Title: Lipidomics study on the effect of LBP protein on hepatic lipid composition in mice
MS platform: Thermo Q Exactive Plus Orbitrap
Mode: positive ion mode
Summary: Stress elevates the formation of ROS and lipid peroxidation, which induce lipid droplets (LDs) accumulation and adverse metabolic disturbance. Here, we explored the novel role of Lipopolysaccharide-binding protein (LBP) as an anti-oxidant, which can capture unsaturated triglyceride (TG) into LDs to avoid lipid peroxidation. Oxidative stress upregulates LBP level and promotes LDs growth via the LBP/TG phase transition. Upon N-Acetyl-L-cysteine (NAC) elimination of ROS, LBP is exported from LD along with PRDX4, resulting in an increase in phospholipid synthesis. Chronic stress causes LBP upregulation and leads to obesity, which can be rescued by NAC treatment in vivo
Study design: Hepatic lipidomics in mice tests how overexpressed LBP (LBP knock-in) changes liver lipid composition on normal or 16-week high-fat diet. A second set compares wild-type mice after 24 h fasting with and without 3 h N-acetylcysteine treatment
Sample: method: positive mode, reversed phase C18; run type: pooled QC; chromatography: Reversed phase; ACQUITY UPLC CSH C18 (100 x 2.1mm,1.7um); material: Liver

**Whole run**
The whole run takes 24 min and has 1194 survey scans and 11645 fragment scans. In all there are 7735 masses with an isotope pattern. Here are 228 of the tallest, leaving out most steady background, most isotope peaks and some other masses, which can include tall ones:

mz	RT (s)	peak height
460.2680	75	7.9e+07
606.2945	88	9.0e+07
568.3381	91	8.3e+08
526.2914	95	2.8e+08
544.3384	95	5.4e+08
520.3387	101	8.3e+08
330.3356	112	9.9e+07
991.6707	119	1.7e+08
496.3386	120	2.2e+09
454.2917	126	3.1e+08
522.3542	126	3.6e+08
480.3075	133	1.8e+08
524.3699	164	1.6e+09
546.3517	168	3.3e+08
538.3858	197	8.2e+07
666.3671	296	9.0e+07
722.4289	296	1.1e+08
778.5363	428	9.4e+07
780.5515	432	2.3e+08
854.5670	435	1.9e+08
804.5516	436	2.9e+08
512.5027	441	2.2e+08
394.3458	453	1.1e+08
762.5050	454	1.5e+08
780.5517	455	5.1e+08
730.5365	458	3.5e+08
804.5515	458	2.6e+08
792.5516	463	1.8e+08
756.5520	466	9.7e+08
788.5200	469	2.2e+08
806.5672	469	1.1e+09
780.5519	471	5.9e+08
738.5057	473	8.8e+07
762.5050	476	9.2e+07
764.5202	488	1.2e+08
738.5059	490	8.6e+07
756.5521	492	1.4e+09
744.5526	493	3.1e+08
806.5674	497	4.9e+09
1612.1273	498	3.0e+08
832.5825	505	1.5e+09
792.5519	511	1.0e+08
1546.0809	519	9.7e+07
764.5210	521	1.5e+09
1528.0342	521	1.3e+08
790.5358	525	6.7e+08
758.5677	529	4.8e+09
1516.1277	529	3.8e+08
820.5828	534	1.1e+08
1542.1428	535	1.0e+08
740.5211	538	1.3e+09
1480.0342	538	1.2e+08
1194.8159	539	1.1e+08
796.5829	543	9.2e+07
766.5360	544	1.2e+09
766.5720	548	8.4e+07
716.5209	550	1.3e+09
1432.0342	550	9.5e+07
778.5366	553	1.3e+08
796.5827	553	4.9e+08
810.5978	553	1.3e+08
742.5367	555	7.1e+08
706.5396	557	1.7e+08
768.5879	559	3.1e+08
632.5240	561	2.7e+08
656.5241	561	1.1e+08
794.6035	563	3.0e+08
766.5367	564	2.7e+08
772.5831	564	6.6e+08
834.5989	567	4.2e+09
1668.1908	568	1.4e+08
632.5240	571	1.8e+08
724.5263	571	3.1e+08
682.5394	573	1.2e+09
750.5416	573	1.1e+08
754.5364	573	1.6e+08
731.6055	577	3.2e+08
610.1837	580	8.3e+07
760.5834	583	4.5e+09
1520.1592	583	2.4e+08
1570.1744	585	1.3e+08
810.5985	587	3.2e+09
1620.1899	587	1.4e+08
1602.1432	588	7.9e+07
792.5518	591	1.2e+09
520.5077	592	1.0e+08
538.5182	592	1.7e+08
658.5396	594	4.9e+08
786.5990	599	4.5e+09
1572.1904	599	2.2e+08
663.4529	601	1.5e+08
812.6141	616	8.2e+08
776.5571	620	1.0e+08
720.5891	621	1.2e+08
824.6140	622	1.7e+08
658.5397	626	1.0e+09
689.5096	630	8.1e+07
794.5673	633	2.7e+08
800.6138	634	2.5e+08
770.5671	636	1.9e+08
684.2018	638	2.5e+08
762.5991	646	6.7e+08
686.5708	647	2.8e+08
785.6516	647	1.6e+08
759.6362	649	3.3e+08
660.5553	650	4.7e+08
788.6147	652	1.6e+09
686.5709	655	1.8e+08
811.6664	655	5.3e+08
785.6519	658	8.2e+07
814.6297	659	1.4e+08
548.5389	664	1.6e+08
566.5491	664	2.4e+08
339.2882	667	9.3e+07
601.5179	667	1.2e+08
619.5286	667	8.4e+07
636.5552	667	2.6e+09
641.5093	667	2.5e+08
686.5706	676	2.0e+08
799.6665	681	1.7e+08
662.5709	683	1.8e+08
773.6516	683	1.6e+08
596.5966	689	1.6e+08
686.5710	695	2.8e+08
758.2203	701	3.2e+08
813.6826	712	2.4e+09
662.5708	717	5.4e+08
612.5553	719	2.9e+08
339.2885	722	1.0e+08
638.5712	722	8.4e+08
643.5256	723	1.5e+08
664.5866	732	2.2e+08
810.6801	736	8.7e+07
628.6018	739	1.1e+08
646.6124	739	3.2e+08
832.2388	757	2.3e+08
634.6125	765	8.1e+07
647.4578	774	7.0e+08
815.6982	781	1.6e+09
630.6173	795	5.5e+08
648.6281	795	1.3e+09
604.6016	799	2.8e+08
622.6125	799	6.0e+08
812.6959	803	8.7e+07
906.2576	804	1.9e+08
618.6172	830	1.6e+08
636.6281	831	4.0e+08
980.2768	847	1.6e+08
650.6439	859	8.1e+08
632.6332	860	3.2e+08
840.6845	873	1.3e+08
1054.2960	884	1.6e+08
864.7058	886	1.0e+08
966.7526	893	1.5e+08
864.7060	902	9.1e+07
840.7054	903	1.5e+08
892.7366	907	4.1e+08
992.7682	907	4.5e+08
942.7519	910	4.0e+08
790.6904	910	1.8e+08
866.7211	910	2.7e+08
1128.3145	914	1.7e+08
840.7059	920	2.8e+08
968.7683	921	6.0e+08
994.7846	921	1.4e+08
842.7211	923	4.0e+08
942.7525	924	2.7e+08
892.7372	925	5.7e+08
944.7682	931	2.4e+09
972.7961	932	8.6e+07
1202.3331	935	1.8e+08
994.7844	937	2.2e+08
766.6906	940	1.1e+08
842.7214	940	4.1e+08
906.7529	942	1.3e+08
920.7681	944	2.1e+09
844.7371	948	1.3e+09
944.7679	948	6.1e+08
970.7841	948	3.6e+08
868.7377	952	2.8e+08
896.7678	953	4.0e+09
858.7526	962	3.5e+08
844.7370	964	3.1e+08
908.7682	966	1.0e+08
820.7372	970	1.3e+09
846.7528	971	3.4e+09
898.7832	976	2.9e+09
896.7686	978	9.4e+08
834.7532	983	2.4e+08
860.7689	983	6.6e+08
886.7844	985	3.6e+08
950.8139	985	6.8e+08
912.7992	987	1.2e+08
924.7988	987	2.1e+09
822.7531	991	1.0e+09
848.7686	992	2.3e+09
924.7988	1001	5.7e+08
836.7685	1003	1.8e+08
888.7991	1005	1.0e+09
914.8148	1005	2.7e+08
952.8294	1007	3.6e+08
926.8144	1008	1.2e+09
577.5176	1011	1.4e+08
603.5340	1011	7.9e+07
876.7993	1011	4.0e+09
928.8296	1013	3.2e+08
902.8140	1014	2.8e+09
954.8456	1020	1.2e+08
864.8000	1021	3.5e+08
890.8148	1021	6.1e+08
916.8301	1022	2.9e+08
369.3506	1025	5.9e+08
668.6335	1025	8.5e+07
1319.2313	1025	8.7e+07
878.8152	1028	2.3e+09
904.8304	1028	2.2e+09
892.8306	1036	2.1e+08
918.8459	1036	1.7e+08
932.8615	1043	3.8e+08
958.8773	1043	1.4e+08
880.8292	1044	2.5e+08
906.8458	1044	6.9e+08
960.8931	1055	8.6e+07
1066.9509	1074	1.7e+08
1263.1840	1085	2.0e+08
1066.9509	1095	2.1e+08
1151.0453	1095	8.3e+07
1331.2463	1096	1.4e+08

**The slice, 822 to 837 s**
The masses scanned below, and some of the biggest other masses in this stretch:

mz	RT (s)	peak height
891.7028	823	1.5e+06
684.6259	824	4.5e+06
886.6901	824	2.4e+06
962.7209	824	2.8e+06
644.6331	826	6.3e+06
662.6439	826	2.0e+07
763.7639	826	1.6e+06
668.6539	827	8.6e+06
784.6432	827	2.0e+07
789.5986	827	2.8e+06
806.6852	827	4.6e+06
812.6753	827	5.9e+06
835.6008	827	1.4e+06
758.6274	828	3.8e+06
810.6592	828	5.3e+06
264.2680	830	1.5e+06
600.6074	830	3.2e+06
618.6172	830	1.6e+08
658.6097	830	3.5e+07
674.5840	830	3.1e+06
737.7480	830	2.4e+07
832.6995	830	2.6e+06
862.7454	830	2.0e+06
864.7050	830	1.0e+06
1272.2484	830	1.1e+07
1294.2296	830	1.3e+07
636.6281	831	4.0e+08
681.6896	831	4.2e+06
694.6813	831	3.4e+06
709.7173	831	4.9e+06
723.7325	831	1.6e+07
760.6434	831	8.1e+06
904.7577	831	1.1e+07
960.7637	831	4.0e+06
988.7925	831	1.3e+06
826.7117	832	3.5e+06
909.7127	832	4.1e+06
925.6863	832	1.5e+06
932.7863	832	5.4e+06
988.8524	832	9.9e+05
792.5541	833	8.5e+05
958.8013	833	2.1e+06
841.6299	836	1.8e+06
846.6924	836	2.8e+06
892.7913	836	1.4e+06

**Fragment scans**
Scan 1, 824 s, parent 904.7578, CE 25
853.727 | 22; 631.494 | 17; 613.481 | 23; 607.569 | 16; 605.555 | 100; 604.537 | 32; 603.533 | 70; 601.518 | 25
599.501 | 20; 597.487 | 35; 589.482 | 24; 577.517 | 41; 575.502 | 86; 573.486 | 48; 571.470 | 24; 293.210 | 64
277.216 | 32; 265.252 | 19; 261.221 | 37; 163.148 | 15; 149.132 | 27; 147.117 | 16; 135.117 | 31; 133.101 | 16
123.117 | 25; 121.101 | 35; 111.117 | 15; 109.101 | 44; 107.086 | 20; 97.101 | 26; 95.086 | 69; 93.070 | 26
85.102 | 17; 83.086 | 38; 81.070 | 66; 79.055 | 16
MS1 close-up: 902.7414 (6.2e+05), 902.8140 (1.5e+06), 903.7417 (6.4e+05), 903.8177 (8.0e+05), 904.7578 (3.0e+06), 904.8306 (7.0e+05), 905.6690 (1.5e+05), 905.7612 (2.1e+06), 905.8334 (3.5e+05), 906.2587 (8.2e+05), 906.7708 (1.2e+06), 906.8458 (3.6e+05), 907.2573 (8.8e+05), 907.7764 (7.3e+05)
Ion formula probably C55H102NO8+. (p = 0.85). Likely class: Glycerolipids. This scan alone may not settle the call.
Peak formulas, by exact mass:
  79.055: C6H7+
  81.070: C6H9+
  83.086: C6H11+
  85.102: C6H13+
  93.070: C7H9+
  95.086: C7H11+
  97.101: C7H13+
  107.086: C8H11+
  109.101: C8H13+
  111.117: C8H15+
  121.101: C9H13+
  123.117: C9H15+
  133.101: C10H13+
  135.117: C10H15+
  147.117: C11H15+
  149.132: C11H17+
  163.148: C12H19+
  261.221: C18H29O+
  265.252: C18H33O+
  277.216: C18H29O2+
  293.210: C18H29O3+
  575.502: C37H67O4+
  589.482: C37H65O5+
  601.518: C39H69O4+
  603.533: C39H71O4+
  631.494: C39H67O6+

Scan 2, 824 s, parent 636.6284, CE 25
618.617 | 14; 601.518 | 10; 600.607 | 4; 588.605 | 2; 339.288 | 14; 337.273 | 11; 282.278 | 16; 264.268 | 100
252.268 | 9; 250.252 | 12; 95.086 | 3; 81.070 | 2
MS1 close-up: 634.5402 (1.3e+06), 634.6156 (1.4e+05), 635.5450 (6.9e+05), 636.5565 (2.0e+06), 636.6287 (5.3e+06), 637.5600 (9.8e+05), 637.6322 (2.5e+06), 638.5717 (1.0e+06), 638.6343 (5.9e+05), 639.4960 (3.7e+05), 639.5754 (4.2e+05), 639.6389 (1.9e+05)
[M+H]+ of Cer 18:1;O2/23:0, C41H81NO3 (rule-based lipid annotation).
Peak formulas, by exact mass:
  250.252: C17H32N+
  252.268: C17H34N+
  264.268: C18H34N+
  282.278: C18H36NO+
  337.273: C21H37O3+
  339.288: C21H39O3+
  600.607: C41H78NO+

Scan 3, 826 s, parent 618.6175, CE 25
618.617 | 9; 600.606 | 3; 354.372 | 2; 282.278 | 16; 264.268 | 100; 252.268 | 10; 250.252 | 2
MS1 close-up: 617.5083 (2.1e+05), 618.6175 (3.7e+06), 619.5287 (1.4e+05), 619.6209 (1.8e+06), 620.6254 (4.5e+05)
Elutes with scan 2, and the two masses fit one molecule, C41H81NO3, as [M+H]+ there and [M+H-H2O]+ here. So this ion is probably C41H80NO2+.

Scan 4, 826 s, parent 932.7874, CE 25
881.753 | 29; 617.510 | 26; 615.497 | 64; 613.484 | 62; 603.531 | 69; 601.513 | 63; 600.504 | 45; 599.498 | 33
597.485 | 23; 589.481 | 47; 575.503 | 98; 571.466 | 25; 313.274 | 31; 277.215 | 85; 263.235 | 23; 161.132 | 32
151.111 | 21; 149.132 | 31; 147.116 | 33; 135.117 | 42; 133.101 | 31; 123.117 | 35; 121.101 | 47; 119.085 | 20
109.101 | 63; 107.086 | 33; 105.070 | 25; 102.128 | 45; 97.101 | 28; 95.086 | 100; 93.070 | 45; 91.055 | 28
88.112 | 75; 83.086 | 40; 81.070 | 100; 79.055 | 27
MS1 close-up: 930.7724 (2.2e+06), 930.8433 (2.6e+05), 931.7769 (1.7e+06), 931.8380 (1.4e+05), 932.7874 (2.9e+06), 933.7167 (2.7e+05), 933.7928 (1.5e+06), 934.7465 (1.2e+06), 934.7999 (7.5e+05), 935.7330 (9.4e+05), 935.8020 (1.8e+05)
By mass alone: 149.132 C11H17+, 147.116 C11H15+, 135.117 C10H15+, 133.101 C10H13+, 123.117 C9H15+, 121.101 C9H13+, 119.085 C9H11+, 109.101 C8H13+, 107.086 C8H11+, 105.070 C8H9+, 102.128 C6H16N+, 97.101 C7H13+, 95.086 C7H11+, 93.070 C7H9+, 91.055 C7H7+, 88.112 C5H14N+, 83.086 C6H11+, 81.070 C6H9+, 79.055 C6H7+. Commonly read as 91.055 (benzyl or tropylium), though other structures fit.

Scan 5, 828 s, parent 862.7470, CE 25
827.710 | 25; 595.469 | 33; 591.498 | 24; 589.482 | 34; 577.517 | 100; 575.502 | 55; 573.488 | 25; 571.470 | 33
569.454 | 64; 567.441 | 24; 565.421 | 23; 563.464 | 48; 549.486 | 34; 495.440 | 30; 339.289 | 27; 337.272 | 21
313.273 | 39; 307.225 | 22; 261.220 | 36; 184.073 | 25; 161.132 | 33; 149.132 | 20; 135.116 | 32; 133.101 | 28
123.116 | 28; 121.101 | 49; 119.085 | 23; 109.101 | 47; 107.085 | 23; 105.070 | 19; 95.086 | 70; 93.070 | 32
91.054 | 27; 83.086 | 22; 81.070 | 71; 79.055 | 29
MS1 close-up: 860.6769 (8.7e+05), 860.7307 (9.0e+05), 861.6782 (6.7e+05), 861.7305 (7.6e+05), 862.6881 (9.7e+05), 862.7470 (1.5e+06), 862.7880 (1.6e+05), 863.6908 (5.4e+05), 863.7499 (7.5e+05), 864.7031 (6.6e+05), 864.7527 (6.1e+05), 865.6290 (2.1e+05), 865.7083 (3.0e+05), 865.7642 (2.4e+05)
Ion formula C53H100NO7+; adduct and structure open. (p = 0.93). Likely class: Glycerolipids. This scan alone may not settle the call.
Peak formulas, by exact mass:
  79.055: C6H7+
  81.070: C6H9+
  83.086: C6H11+
  91.054: C7H7+
  93.070: C7H9+
  95.086: C7H11+
  105.070: C8H9+
  107.085: C8H11+
  109.101: C8H13+
  119.085: C9H11+
  121.101: C9H13+
  123.116: C9H15+
  133.101: C10H13+
  135.116: C10H15+
  149.132: C11H17+
  161.132: C12H17+
  339.289: C21H39O3+
  495.440: C31H59O4+
  573.488: C37H65O4+
  589.482: C37H65O5+
  591.498: C37H67O5+

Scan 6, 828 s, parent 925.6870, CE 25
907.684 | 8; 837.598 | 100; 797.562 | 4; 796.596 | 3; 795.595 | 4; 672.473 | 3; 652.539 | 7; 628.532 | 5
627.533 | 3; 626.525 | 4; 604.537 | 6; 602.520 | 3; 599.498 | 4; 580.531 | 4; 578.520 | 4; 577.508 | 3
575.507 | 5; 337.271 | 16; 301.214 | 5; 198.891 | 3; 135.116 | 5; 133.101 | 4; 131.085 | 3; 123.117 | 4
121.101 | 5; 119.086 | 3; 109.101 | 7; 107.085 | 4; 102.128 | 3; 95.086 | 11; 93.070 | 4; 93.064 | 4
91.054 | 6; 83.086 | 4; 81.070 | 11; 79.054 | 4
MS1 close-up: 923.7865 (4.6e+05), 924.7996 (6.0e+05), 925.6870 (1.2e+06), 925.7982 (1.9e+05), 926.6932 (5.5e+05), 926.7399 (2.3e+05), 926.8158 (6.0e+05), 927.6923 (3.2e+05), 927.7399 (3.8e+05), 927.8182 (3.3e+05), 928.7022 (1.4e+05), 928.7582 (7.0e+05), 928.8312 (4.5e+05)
Appears at about the same time as scan 1, and together they fit one molecule, C55H98O8, as [M+NH4]+ there and [M+K]+ here. That would make the ion C55H98KO8+.

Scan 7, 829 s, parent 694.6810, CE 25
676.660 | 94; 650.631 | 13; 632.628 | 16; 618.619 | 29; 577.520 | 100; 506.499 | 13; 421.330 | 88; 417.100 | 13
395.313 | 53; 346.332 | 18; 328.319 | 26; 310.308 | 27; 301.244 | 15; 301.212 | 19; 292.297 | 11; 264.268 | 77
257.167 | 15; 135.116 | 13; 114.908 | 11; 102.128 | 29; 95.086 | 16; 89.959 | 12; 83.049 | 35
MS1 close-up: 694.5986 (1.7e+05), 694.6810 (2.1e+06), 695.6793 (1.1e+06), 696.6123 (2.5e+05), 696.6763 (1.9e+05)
By mass alone: 102.128 C6H16N+, 95.086 C7H11+, 83.049 C5H7O+.

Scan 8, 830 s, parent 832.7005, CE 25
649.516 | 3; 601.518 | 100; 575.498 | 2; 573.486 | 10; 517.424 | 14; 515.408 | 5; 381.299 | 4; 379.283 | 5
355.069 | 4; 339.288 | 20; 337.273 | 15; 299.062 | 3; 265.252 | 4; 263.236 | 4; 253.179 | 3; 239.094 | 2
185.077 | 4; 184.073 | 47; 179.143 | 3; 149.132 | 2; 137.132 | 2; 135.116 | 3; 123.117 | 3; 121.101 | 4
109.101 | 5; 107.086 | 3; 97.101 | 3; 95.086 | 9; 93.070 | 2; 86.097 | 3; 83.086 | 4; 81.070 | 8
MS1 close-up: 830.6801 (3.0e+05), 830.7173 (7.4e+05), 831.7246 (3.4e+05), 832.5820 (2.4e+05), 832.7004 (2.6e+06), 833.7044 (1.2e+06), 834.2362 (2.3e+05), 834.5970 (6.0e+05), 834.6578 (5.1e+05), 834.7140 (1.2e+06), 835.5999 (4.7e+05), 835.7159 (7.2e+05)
By mass alone: 109.101 C8H13+, 95.086 C7H11+, 81.070 C6H9+.

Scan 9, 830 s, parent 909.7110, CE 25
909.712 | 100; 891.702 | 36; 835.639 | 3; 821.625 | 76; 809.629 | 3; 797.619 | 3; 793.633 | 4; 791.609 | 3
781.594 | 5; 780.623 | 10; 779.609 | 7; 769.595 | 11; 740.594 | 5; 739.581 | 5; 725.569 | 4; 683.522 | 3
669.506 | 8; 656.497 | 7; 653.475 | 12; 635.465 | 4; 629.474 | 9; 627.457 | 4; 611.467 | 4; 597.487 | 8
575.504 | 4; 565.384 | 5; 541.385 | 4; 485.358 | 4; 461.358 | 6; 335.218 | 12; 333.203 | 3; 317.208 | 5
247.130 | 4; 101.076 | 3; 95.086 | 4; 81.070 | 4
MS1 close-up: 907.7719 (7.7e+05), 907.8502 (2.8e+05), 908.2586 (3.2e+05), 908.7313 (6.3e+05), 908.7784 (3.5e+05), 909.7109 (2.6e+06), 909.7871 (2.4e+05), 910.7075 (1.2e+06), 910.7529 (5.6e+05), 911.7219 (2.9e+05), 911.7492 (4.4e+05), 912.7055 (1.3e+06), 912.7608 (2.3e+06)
Elutes with scan 1, and together they fit one molecule, C55H98O8, as [M+NH4]+ there and [M+Na]+ here. So this ion is probably C55H98NaO8+.
Peak formulas, by exact mass:
  81.070: C6H9+
  95.086: C7H11+
  247.130: C13H20NaO3+
  317.208: C18H30NaO3+
  333.203: C18H30NaO4+
  541.385: C32H54NaO5+
  629.474: C37H66NaO6+
  635.465: C39H64NaO5+
  653.475: C39H66NaO6+
  669.506: C40H70NaO6+
  683.522: C41H72NaO6+
  725.569: C44H78NaO6+
  769.595: C46H82NaO7+
  780.623: C48H85NaO6+•
  781.594: C47H82NaO7+
  793.633: C49H86NaO6+
  821.625: C50H86NaO7+
  909.712: C55H98NaO8+ (precursor)

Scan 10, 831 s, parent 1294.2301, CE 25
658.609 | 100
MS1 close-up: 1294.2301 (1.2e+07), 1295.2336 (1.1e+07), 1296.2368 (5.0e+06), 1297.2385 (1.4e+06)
Appears at about the same time as scan 2, and together they fit one molecule, C41H81NO3, as [M+H]+ there and [2M+Na]+ here. The ion is then C82H162N2NaO6+.

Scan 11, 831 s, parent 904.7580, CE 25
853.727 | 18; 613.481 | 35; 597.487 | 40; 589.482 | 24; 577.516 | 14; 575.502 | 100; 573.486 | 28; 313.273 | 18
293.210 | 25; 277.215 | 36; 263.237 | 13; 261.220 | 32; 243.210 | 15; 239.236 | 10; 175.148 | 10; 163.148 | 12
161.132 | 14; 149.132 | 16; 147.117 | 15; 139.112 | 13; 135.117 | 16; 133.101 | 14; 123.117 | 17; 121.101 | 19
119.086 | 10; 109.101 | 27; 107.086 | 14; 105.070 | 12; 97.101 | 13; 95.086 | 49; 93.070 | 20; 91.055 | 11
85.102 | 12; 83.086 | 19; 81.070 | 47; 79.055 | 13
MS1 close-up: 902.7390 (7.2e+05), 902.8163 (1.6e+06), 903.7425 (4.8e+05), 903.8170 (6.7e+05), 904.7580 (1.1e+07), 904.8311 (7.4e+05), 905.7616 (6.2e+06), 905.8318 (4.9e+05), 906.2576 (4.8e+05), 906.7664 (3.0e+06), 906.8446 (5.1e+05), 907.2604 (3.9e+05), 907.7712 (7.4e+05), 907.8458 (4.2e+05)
Ion formula probably C55H102NO8+.
Peak formulas, by exact mass:
  79.055: C6H7+
  81.070: C6H9+
  83.086: C6H11+
  85.102: C6H13+
  91.055: C7H7+
  93.070: C7H9+
  95.086: C7H11+
  97.101: C7H13+
  105.070: C8H9+
  107.086: C8H11+
  109.101: C8H13+
  119.086: C9H11+
  121.101: C9H13+
  123.117: C9H15+
  133.101: C10H13+
  135.117: C10H15+
  139.112: C9H15O+
  147.117: C11H15+
  149.132: C11H17+
  161.132: C12H17+
  163.148: C12H19+
  175.148: C13H19+
  263.237: C18H31O+
  313.273: C19H37O3+
  575.502: C37H67O4+
  589.482: C37H65O5+

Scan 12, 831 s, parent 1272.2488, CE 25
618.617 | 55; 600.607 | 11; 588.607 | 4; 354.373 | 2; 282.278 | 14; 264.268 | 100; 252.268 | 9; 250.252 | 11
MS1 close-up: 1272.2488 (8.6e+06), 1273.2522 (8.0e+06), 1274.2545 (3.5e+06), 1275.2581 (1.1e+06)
Appears at about the same time as scan 2, and together they fit one molecule, C41H81NO3, as [M+H]+ there and [2M+H]+ here. That would make the ion C82H163N2O6+.
Peak formulas, by exact mass:
  250.252: C17H32N+
  252.268: C17H34N+
  264.268: C18H34N+
  282.278: C18H36NO+

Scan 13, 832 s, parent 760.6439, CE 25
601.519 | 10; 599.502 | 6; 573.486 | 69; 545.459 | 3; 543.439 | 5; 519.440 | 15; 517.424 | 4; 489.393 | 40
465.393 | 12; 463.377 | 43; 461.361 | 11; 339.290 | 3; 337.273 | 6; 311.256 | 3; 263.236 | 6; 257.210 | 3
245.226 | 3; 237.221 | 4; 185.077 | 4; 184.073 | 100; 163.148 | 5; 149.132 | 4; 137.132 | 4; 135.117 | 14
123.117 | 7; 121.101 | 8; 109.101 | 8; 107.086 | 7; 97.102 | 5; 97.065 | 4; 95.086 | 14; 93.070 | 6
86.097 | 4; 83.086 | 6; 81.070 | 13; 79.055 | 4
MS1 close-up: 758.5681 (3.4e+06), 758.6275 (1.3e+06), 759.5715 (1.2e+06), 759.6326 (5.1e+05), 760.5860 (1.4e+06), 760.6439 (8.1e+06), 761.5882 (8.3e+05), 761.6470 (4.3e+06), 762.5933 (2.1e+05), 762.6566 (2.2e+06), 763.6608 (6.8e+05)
triacylglycerol; TG 44:4; C47H82O6; [M+NH4]+. Only the total of carbons and double bonds is known.
Peak formulas, by exact mass:
  81.070: C6H9+
  83.086: C6H11+
  93.070: C7H9+
  95.086: C7H11+
  97.102: C7H13+
  107.086: C8H11+
  109.101: C8H13+
  121.101: C9H13+
  123.117: C9H15+
  135.117: C10H15+
  149.132: C11H17+
  163.148: C12H19+
  263.236: C18H31O+
  337.273: C21H37O3+
  463.377: C29H51O4+
  465.393: C29H53O4+
  489.393: C31H53O4+
  519.440: C33H59O4+
  573.486: C37H65O4+
  599.502: C39H67O4+
  601.519: C39H69O4+

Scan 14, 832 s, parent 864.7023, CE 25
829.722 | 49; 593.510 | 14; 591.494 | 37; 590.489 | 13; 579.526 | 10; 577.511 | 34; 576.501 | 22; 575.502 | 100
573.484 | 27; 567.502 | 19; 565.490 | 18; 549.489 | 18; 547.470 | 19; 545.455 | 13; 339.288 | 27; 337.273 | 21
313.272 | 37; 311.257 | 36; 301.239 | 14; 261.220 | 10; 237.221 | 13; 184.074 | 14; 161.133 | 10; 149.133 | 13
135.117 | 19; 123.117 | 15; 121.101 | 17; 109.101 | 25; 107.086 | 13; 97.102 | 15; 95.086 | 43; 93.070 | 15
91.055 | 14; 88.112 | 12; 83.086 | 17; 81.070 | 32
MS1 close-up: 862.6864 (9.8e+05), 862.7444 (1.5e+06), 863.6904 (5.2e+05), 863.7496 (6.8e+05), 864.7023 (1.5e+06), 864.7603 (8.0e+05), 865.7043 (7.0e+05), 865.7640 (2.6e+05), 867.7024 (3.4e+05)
By mass alone: 149.133 C11H17+, 135.117 C10H15+, 123.117 C9H15+, 121.101 C9H13+, 109.101 C8H13+, 107.086 C8H11+, 97.102 C7H13+, 95.086 C7H11+, 93.070 C7H9+, 91.055 C7H7+, 88.112 C5H14N+, 83.086 C6H11+, 81.070 C6H9+.

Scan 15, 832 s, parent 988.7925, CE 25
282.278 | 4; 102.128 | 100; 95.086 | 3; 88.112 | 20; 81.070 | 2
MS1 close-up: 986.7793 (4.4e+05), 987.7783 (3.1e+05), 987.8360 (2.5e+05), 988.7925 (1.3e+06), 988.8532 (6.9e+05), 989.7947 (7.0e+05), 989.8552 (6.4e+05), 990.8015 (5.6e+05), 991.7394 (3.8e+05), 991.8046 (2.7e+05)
By mass alone: 102.128 C6H16N+, 88.112 C5H14N+.

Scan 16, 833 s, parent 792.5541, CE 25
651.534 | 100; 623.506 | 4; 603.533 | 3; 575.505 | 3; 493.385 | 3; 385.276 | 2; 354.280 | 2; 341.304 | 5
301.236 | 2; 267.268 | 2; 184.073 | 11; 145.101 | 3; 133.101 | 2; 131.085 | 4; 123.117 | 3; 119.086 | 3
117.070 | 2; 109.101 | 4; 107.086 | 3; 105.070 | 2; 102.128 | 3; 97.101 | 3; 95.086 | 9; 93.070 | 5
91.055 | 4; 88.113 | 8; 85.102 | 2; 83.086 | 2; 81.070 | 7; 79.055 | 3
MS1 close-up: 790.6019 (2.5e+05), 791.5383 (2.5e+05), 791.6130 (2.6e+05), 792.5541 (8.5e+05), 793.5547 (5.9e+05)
Ion formula C45H79NO8P+; adduct and structure open.

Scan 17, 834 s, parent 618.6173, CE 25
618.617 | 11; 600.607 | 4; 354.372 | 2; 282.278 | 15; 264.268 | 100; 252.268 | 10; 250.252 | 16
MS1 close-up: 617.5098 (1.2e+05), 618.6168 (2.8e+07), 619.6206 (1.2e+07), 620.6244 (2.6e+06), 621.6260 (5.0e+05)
Comes out with scan 2, and the two masses fit one molecule, C41H81NO3, as [M+H]+ there and [M+H-H2O]+ here. The ion is then C41H80NO2+.

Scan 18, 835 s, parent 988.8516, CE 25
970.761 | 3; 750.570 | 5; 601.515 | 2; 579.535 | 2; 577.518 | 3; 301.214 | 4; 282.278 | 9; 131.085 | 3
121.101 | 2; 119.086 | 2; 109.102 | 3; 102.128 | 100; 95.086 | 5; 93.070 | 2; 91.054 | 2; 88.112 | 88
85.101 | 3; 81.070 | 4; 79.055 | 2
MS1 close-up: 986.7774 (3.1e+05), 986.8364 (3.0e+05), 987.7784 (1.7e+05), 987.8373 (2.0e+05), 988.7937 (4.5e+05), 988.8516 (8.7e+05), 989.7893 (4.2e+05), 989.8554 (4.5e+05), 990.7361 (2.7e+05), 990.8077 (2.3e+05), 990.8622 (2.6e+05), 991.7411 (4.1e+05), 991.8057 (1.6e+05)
By mass alone: 102.128 C6H16N+, 88.112 C5H14N+.

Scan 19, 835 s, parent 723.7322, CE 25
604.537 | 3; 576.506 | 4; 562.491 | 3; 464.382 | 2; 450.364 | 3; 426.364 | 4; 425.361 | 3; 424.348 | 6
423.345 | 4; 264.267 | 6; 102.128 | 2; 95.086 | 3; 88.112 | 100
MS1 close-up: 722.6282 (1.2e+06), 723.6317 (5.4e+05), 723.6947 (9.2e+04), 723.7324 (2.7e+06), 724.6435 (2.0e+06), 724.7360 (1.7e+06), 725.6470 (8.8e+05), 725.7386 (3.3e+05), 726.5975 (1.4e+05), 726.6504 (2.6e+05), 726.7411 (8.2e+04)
Formula candidates: C46H95N2O3+ 0.43. By mass alone: 88.112 C5H14N+.

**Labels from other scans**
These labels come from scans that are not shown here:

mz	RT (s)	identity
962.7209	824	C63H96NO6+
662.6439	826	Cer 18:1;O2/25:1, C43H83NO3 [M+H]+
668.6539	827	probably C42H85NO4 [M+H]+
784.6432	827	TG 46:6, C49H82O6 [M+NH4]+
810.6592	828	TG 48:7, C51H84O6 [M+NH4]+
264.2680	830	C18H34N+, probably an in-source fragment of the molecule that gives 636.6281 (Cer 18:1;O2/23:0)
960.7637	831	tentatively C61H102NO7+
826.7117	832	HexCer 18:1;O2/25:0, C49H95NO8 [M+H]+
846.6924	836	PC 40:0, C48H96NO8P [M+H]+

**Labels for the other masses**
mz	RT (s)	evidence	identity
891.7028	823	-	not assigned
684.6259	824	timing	probably [M+Na]+ of the molecule that gives 662.6439 (Cer 18:1;O2/25:1)
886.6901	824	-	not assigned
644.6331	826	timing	probably [M+H-H2O]+ of the molecule that gives 662.6439 (Cer 18:1;O2/25:1)
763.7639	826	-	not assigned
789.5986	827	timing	probably [M+Na]+ of the molecule that gives 784.6432 (TG 46:6)
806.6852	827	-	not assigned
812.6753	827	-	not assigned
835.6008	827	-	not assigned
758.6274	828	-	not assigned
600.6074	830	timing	probably [M+H-2H2O]+ of the molecule that gives 636.6281 (Cer 18:1;O2/23:0)
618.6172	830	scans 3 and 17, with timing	probably [M+H-H2O]+ of the molecule that gives 636.6281 (Cer 18:1;O2/23:0)
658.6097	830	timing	probably [M+Na]+ of the molecule that gives 636.6281 (Cer 18:1;O2/23:0)
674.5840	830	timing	probably [M+K]+ of the molecule that gives 636.6281 (Cer 18:1;O2/23:0)
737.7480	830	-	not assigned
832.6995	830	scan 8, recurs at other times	not assigned (perhaps background, or a peak's tail)
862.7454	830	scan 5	probably C53H100NO7+
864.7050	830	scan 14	not assigned
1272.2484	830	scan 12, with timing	probably [2M+H]+ of the molecule that gives 636.6281 (Cer 18:1;O2/23:0)
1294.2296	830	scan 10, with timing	probably [2M+Na]+ of the molecule that gives 636.6281 (Cer 18:1;O2/23:0)
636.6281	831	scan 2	Cer 18:1;O2/23:0, C41H81NO3 [M+H]+
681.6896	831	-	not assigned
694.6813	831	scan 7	not assigned
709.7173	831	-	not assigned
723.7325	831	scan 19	not assigned
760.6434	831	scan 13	TG 44:4, C47H82O6 [M+NH4]+
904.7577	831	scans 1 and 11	tentatively C55H102NO8+, which with 909.7127 and 925.6863 fits [M+NH4]+ of C55H98O8
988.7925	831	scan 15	not assigned
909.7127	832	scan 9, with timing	probably [M+Na]+ of the molecule that gives 904.7577 (tentatively C55H98O8)
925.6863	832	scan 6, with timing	probably [M+K]+ of the molecule that gives 904.7577 (tentatively C55H98O8)
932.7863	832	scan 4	not assigned
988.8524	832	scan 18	not assigned
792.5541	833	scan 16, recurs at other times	probably C45H79NO8P+ (perhaps background, or a peak's tail)
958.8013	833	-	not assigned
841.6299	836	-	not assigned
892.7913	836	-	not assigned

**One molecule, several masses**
- At 826 s, 3 masses probably come from one molecule, Cer 18:1;O2/25:1 (C43H83NO3): 662.6439 [M+H]+, 684.6259 [M+Na]+ and 644.6331 [M+H-H2O]+.
- At 827 s, 2 masses probably come from one molecule, TG 46:6 (C49H82O6): 784.6432 [M+NH4]+ and 789.5986 [M+Na]+.
- At 831 s, 8 masses probably come from one molecule, Cer 18:1;O2/23:0 (C41H81NO3): 636.6281 [M+H]+, 658.6097 [M+Na]+, 674.5840 [M+K]+, 618.6172 [M+H-H2O]+, 600.6074 [M+H-2H2O]+, 1272.2484 [2M+H]+, 1294.2296 [2M+Na]+ and 264.2680 fragment.
- At 831 s, 3 masses probably come from one molecule, C55H98O8: 904.7577 [M+NH4]+, 909.7127 [M+Na]+ and 925.6863 [M+K]+.